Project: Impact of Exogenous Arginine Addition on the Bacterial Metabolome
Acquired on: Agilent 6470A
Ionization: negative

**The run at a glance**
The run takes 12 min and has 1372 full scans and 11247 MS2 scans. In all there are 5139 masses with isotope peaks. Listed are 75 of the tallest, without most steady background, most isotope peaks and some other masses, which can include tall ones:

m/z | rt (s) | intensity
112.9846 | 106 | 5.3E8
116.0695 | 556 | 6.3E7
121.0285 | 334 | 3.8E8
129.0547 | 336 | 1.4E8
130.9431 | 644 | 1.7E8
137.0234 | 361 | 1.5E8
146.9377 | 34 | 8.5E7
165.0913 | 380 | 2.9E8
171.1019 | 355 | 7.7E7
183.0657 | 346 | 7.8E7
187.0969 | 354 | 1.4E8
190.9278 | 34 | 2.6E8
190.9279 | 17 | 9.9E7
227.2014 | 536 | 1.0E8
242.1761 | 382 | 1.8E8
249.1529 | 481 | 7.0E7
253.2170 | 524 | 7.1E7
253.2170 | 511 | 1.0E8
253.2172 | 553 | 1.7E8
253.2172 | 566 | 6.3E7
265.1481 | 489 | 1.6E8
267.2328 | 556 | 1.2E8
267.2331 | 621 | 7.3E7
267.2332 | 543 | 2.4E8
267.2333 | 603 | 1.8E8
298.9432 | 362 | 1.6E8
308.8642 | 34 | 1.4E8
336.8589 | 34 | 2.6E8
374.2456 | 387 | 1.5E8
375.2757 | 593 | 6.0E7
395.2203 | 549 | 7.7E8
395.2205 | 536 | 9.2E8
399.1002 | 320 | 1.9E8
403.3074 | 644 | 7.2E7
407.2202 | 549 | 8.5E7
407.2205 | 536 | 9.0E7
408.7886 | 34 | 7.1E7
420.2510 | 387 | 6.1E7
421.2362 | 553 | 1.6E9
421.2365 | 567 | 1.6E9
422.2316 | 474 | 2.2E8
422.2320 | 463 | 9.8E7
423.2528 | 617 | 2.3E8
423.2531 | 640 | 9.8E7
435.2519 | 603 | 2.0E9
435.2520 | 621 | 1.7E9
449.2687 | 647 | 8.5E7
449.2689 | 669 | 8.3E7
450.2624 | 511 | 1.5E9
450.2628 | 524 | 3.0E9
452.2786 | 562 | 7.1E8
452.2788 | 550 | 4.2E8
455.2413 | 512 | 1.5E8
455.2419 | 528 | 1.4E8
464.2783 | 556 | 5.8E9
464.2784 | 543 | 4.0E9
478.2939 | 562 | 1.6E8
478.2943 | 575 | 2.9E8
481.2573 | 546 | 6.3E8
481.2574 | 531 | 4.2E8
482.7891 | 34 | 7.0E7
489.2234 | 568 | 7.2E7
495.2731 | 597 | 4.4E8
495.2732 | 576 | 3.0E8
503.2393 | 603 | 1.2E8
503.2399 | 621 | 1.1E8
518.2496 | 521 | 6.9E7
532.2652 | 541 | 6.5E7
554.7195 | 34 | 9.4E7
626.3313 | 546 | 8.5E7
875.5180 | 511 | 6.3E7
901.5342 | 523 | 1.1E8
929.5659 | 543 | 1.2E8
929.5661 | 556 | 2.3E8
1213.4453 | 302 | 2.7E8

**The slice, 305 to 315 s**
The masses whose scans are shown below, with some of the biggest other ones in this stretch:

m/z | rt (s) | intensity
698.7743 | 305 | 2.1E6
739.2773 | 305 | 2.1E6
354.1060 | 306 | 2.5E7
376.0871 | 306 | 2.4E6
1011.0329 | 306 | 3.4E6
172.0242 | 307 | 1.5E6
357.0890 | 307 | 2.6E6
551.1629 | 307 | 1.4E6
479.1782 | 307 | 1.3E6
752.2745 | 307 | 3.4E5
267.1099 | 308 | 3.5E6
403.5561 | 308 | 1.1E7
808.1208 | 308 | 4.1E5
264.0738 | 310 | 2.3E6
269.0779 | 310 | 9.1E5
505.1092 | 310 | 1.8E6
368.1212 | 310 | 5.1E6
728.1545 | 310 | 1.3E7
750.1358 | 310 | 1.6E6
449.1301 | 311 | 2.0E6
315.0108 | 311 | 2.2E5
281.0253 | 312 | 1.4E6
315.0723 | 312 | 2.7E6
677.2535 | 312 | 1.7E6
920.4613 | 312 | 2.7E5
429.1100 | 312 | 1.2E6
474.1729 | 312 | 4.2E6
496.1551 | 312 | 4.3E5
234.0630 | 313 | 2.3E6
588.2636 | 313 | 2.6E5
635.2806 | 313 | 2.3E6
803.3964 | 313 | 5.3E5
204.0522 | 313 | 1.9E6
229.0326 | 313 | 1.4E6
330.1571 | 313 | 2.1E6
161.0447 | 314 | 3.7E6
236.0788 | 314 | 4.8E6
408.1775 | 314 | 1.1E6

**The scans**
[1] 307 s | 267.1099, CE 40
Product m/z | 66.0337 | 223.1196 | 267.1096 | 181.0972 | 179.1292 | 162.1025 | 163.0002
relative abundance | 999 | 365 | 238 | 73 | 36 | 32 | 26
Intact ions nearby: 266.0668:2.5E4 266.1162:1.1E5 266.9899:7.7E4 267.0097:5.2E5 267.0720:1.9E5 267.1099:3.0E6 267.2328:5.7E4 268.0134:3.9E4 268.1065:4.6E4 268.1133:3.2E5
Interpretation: C11H15N4O4-; most likely C11H16N4O4 as [M-H]-. No structure assigned. (p = 0.86).
Peak assignments:
66.0337: C4H4N-
181.0972: C9H13N2O2- (loss of C2H2N2O2)
223.1196: C10H15N4O2- (loss of CO2)
267.1096: C11H15N4O4- (precursor)

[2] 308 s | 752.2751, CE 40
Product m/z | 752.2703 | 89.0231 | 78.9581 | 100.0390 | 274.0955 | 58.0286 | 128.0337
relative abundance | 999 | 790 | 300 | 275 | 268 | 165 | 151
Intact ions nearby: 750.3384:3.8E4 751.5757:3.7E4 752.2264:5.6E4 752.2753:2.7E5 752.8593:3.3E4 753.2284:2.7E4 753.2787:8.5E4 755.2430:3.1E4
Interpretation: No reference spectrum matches. Ranked ion formulas (unconfirmed): C28H51NO20P- 0.66. The first would be C28H52NO20P as [M-H]-. If C28H51NO20P-: fragment formulas: 128.0337 C5H6NO3-, 100.0390 C4H6NO2-, 89.0231 C3H5O3-, 78.9581 O3P-, 58.0286 C2H4NO-.

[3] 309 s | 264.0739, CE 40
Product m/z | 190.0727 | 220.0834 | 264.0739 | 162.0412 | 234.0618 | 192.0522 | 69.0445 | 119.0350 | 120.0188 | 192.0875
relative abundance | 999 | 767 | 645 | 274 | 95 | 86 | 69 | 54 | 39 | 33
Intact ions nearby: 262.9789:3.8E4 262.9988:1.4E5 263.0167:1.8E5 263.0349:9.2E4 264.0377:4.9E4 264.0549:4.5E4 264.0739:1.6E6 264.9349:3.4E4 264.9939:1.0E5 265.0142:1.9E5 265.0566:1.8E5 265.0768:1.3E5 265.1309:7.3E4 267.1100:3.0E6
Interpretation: Composition C10H10N5O4-; not identified further. (p = 0.94). Class: Pteridines and derivatives.
Peak assignments:
69.0445: C3H5N2- (loss of C7H5N3O4)
162.0412: C6H4N5O- (loss of C4H6O3)
190.0727: C8H8N5O- (loss of C2H2O3)
192.0522: C7H6N5O2- (loss of C3H4O2)
220.0834: C9H10N5O2- (loss of CO2)
234.0618: C9H8N5O3- (loss of CH2O)
264.0739: C10H10N5O4- (precursor)

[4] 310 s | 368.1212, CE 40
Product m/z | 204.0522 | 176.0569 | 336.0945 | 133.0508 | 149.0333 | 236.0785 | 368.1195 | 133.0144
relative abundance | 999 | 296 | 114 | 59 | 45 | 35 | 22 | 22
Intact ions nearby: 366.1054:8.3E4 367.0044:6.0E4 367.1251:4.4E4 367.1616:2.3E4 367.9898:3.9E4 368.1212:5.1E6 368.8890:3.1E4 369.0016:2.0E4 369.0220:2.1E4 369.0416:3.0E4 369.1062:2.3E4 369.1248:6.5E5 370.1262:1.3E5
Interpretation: Composition C14H18N5O7-; not identified further. (p = 0.99). Class: Purine nucleosides.
Peak assignments:
133.0508: C6H5N4-
176.0569: C7H6N5O- (loss of C7H12O6)
204.0522: C8H6N5O2- (loss of C6H12O5)
336.0945: C13H14N5O6- (loss of CH4O)
368.1195: C14H18N5O7- (precursor)

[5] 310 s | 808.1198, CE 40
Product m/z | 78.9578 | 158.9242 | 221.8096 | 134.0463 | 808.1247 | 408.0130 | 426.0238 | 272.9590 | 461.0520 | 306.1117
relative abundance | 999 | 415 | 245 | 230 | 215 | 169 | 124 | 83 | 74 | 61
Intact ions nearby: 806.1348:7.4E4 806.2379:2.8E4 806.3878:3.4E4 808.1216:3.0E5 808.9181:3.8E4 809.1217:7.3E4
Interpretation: [M-H]- of C23H38N7O17P3S; probably Acetyl-CoA, CC(=O)SCCNC(=O)CCNC(=O)C(O)C(C)(C)COP(=O)(O)OP(=O)(O)OCC1OC(n2cnc3c(N)ncnc32)C(O)C1OP(=O)(O)O or a near isomer. (p = 0.88). Class: Fatty Acyls.
Ranked candidates for C23H38N7O17P3S [M-H]-:
Acetyl-CoA, CC(=O)SCCNC(=O)CCNC(=O)C(O)C(C)(C)COP(=O)(O)OP(=O)(O)OCC1OC(n2cnc3c(N)ncnc32)C(O)C1OP(=O)(O)O 27%
CC(C)(COP(=O)(O)OP(=O)(O)OCC1OC(n2cnc3c(N)ncnc32)C(O)C1OP(=O)(O)O)C(O)C(=O)NCCC(=O)NCCSCC=O 4%
CC(=O)SCCNC(=O)CCNC(=O)C(O)C(C)(C)COP(=O)(O)OP(=O)(O)OCC1OC(n2cnc3c(N)ncnc32)C(OP(=O)(O)O)C1O 3%
not listed 66%
Peak assignments:
78.9578: O3P-
134.0463: C5H4N5-

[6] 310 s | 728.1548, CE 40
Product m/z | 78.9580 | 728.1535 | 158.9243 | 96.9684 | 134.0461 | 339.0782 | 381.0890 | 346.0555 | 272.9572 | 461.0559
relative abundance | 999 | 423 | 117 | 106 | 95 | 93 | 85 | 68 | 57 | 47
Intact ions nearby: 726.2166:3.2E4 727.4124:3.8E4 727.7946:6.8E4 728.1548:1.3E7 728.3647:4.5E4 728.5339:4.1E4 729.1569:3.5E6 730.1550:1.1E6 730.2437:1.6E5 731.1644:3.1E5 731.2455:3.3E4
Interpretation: C23H36N7O14P2S-; most likely C23H37N7O14P2S as [M-H]-. No structure assigned. (p = 0.97). Class: Fatty Acyls.
Ranked candidates for C23H37N7O14P2S [M-H]-:
3'-dephospho-acetyl-coenzyme A, CC(=O)SCCNC(=O)CCNC(=O)C(O)C(C)(C)COP(=O)(O)OP(=O)(O)OCC1OC(n2cnc3c(N)ncnc32)C(O)C1O 43%
not listed 57%
Peak assignments:
78.9580: O3P-
96.9684: H2O4P-
134.0461: C5H4N5-
728.1535: C23H36N7O14P2S- (precursor)

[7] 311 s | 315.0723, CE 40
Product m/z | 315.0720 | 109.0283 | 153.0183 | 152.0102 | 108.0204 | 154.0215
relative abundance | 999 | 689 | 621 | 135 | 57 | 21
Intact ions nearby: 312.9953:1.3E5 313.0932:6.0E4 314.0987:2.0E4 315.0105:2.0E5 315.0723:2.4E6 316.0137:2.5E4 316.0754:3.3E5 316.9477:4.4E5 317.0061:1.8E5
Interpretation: [M-H]- of C13H16O9; a weak lead is 2,3-dihydroxybenzoic acid 3-O-glucoside, O=C(O)c1cccc(OC2OC(CO)C(O)C(O)C2O)c1O or something close to it. (p = 0.51). Class: Organooxygen compounds.
Ranked candidates for C13H16O9 [M-H]-:
2,3-dihydroxybenzoic acid 3-O-glucoside, O=C(O)c1cccc(OC2OC(CO)C(O)C(O)C2O)c1O 18%
Protocatechuic acid 3-glucoside, O=C(O)c1ccc(O)c(OC2OC(CO)C(O)C(O)C2O)c1 9%
Protocatechuic acid 4-O-beta-glucoside, O=C(O)c1ccc(OC2OC(CO)C(O)C(O)C2O)c(O)c1 6%
not listed 67%
Peak assignments:
109.0283: C6H5O2-
152.0102: C7H4O4-•
153.0183: C7H5O4- (loss of C6H10O5)
315.0720: C13H15O9- (precursor)

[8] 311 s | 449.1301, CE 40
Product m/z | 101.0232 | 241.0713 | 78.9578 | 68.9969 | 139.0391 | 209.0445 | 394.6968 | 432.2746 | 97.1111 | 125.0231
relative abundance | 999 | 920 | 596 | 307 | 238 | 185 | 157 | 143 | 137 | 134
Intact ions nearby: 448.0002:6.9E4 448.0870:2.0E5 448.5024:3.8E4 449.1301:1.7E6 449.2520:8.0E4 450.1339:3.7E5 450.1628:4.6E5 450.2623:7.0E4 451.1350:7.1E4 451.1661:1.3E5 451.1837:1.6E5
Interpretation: C18H25O13-; most likely C17H24O11 as [M+HCOO]-. No structure assigned. (p = 0.83).
Ranked candidates for C17H24O11 [M+HCOO]-:
Feretoside, COC(=O)C1=COC(OC2OC(CO)C(O)C(O)C2O)C2C(CO)=CC(O)C12 10%
Kingiside, COC(=O)C1=COC(OC2OC(CO)C(O)C(O)C2O)C2C(C)OC(=O)CC12 7%
hastatoside, COC(=O)C1=COC(OC2OC(CO)C(O)C(O)C2O)C2C(C)CC(=O)C12O 3%
not listed 80%
Peak assignments:
68.9969: C3HO2-
101.0232: C4H5O3-
125.0231: C6H5O3-
139.0391: C7H7O3-
209.0445: C10H9O5-
241.0713: C11H13O6-

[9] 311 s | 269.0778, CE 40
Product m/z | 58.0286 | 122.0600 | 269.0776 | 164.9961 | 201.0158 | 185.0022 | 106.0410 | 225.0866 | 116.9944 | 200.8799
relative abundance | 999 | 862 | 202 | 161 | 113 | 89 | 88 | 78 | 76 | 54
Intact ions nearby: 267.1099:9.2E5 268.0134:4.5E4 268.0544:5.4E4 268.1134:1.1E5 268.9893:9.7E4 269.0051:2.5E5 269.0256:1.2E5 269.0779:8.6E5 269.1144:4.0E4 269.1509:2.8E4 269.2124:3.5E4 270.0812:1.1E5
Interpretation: Best ion formula, uncertain: C11H13N2O6-. (p = 0.69).
Peak assignments:
58.0286: C2H4NO-
122.0600: C7H8NO- (loss of C4H5NO5)
225.0866: C10H13N2O4- (loss of CO2)
269.0776: C11H13N2O6- (precursor)

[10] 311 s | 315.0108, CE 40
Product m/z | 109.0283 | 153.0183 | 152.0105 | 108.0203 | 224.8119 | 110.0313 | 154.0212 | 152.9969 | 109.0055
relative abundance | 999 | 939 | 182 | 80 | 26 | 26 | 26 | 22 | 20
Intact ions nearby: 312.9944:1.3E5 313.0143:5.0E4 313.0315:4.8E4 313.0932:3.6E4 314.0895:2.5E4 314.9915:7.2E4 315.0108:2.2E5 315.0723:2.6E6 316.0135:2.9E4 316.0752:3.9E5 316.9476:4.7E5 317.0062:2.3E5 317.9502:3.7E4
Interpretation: Best ion formula, uncertain: C8H6F7O5-. This ion alone may not settle the call. The spectrum may be mixed.

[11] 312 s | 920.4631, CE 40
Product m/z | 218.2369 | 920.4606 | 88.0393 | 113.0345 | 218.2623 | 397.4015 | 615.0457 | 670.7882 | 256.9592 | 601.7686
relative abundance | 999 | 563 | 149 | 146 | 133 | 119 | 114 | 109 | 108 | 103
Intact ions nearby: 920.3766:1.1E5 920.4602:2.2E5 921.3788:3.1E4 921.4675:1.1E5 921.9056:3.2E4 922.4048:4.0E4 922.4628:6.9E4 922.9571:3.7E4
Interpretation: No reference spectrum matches. No formula scored well.

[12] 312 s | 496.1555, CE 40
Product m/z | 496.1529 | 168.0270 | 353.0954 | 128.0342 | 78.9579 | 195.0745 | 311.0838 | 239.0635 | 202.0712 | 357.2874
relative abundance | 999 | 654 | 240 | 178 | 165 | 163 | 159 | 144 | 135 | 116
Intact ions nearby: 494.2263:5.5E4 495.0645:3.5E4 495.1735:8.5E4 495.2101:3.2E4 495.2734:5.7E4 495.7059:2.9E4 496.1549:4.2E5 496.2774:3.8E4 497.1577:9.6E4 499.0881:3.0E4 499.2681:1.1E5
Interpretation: [M+Na-2H]- of C19H29N3O11; probably (anNAM)-Ae, CC(=O)NC1C2OCC(O2)C(O)C1OC(C)C(=O)NC(C)C(=O)NC(CCC(=O)O)C(=O)O or a near isomer. This ion alone may not settle the call. (p = 0.73).
Peak assignments:
128.0342: C5H6NO3-
168.0270: C5H7NNaO4-
195.0745: C7H12N2NaO3-
202.0712: C8H12NO5-
239.0635: C8H12N2NaO5-
311.0838: C11H16N2NaO7- (loss of C8H11NO4)
496.1529: C19H27N3NaO11- (precursor)

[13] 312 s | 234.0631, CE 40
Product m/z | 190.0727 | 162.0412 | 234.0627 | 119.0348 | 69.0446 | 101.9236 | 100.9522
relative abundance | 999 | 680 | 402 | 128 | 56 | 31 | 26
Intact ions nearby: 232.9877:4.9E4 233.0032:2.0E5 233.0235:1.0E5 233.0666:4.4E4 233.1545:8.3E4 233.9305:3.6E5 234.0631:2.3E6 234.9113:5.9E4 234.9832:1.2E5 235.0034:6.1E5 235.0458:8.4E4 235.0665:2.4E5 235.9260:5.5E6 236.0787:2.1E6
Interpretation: C9H8N5O3-; most likely C9H9N5O3 as [M-H]-. No structure assigned. (p = 0.99). Class: Pteridines and derivatives.
Peak assignments:
69.0446: C3H5N2- (loss of C6H3N3O3)
119.0348: C5H3N4- (loss of C4H5NO3)
162.0412: C6H4N5O- (loss of C3H4O2)
190.0727: C8H8N5O- (loss of CO2)
234.0627: C9H8N5O3- (precursor)

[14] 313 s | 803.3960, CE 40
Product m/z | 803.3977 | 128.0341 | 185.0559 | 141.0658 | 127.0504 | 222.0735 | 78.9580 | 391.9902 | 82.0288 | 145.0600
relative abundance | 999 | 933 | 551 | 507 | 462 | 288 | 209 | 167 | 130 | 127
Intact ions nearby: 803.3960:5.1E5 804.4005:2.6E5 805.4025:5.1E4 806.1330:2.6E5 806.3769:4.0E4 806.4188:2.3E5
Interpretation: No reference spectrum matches. No formula scored well.

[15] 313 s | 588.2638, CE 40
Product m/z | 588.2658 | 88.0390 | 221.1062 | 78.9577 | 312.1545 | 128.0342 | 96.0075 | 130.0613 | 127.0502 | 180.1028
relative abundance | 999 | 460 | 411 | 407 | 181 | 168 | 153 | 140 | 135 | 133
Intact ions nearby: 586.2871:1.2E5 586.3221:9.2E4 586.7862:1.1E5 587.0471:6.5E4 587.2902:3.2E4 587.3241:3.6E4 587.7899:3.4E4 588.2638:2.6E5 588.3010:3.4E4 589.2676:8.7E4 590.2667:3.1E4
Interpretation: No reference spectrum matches. No formula scored well.

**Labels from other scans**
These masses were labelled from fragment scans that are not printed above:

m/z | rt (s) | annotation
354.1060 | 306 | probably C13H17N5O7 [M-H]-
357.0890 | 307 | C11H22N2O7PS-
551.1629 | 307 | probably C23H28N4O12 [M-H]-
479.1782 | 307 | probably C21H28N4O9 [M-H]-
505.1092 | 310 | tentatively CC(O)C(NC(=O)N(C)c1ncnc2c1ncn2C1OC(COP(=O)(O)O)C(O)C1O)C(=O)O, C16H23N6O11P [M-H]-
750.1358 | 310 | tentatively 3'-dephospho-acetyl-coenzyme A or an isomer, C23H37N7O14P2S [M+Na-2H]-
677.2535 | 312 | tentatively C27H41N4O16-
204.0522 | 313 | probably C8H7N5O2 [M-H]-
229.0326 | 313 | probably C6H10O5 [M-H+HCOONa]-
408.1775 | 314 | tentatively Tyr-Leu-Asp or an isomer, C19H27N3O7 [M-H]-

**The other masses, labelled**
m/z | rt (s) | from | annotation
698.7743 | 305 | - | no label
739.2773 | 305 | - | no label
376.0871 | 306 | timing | probably [M+Na-2H]- of the molecule that gives 354.1060 (C13H17N5O7)
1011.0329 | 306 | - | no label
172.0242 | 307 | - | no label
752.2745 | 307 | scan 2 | no label
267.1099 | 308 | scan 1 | probably C11H16N4O4 [M-H]-
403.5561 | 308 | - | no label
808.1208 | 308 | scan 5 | likely Acetyl-CoA or an isomer, C23H38N7O17P3S [M-H]-
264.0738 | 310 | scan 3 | C10H10N5O4-
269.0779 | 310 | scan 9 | tentatively C11H13N2O6-
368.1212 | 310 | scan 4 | C14H18N5O7-
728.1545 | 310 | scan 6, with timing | probably [M-H]- of the molecule that gives 750.1358 (tentatively 3'-dephospho-acetyl-coenzyme A or an isomer)
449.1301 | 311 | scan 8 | probably C17H24O11 [M+HCOO]-
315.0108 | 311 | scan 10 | tentatively C8H6F7O5- (the spectrum may be mixed)
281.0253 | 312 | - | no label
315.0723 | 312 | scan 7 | tentatively 2,3-dihydroxybenzoic acid 3-O-glucoside or an isomer, C13H16O9 [M-H]-
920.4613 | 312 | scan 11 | no label
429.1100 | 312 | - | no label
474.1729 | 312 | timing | probably [M-H]- of the molecule that gives 496.1551 (likely (anNAM)-Ae or an isomer)
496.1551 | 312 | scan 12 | likely (anNAM)-Ae or an isomer, C19H29N3O11 [M+Na-2H]-
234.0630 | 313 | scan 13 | probably C9H9N5O3 [M-H]-
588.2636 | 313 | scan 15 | no label
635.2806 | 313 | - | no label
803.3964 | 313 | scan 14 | no label
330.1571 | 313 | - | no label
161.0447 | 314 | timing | probably [M-H]- of the molecule that gives 229.0326 (C6H10O5)
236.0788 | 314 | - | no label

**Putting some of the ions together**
- At 306 s, 2 masses probably come from one molecule, C13H17N5O7: 354.1060 [M-H]- and 376.0871 [M+Na-2H]-.
- At 310 s, 2 masses probably come from one molecule, tentatively 3'-dephospho-acetyl-coenzyme A or an isomer (C23H37N7O14P2S): 750.1358 [M+Na-2H]- and 728.1545 [M-H]-.
- At 312 s, 2 masses probably come from one molecule, likely (anNAM)-Ae or an isomer (C19H29N3O11): 496.1551 [M+Na-2H]- and 474.1729 [M-H]-.
- At 313 s, 2 masses probably come from one molecule, C6H10O5: 229.0326 [M-H+HCOONa]- and 161.0447 [M-H]-.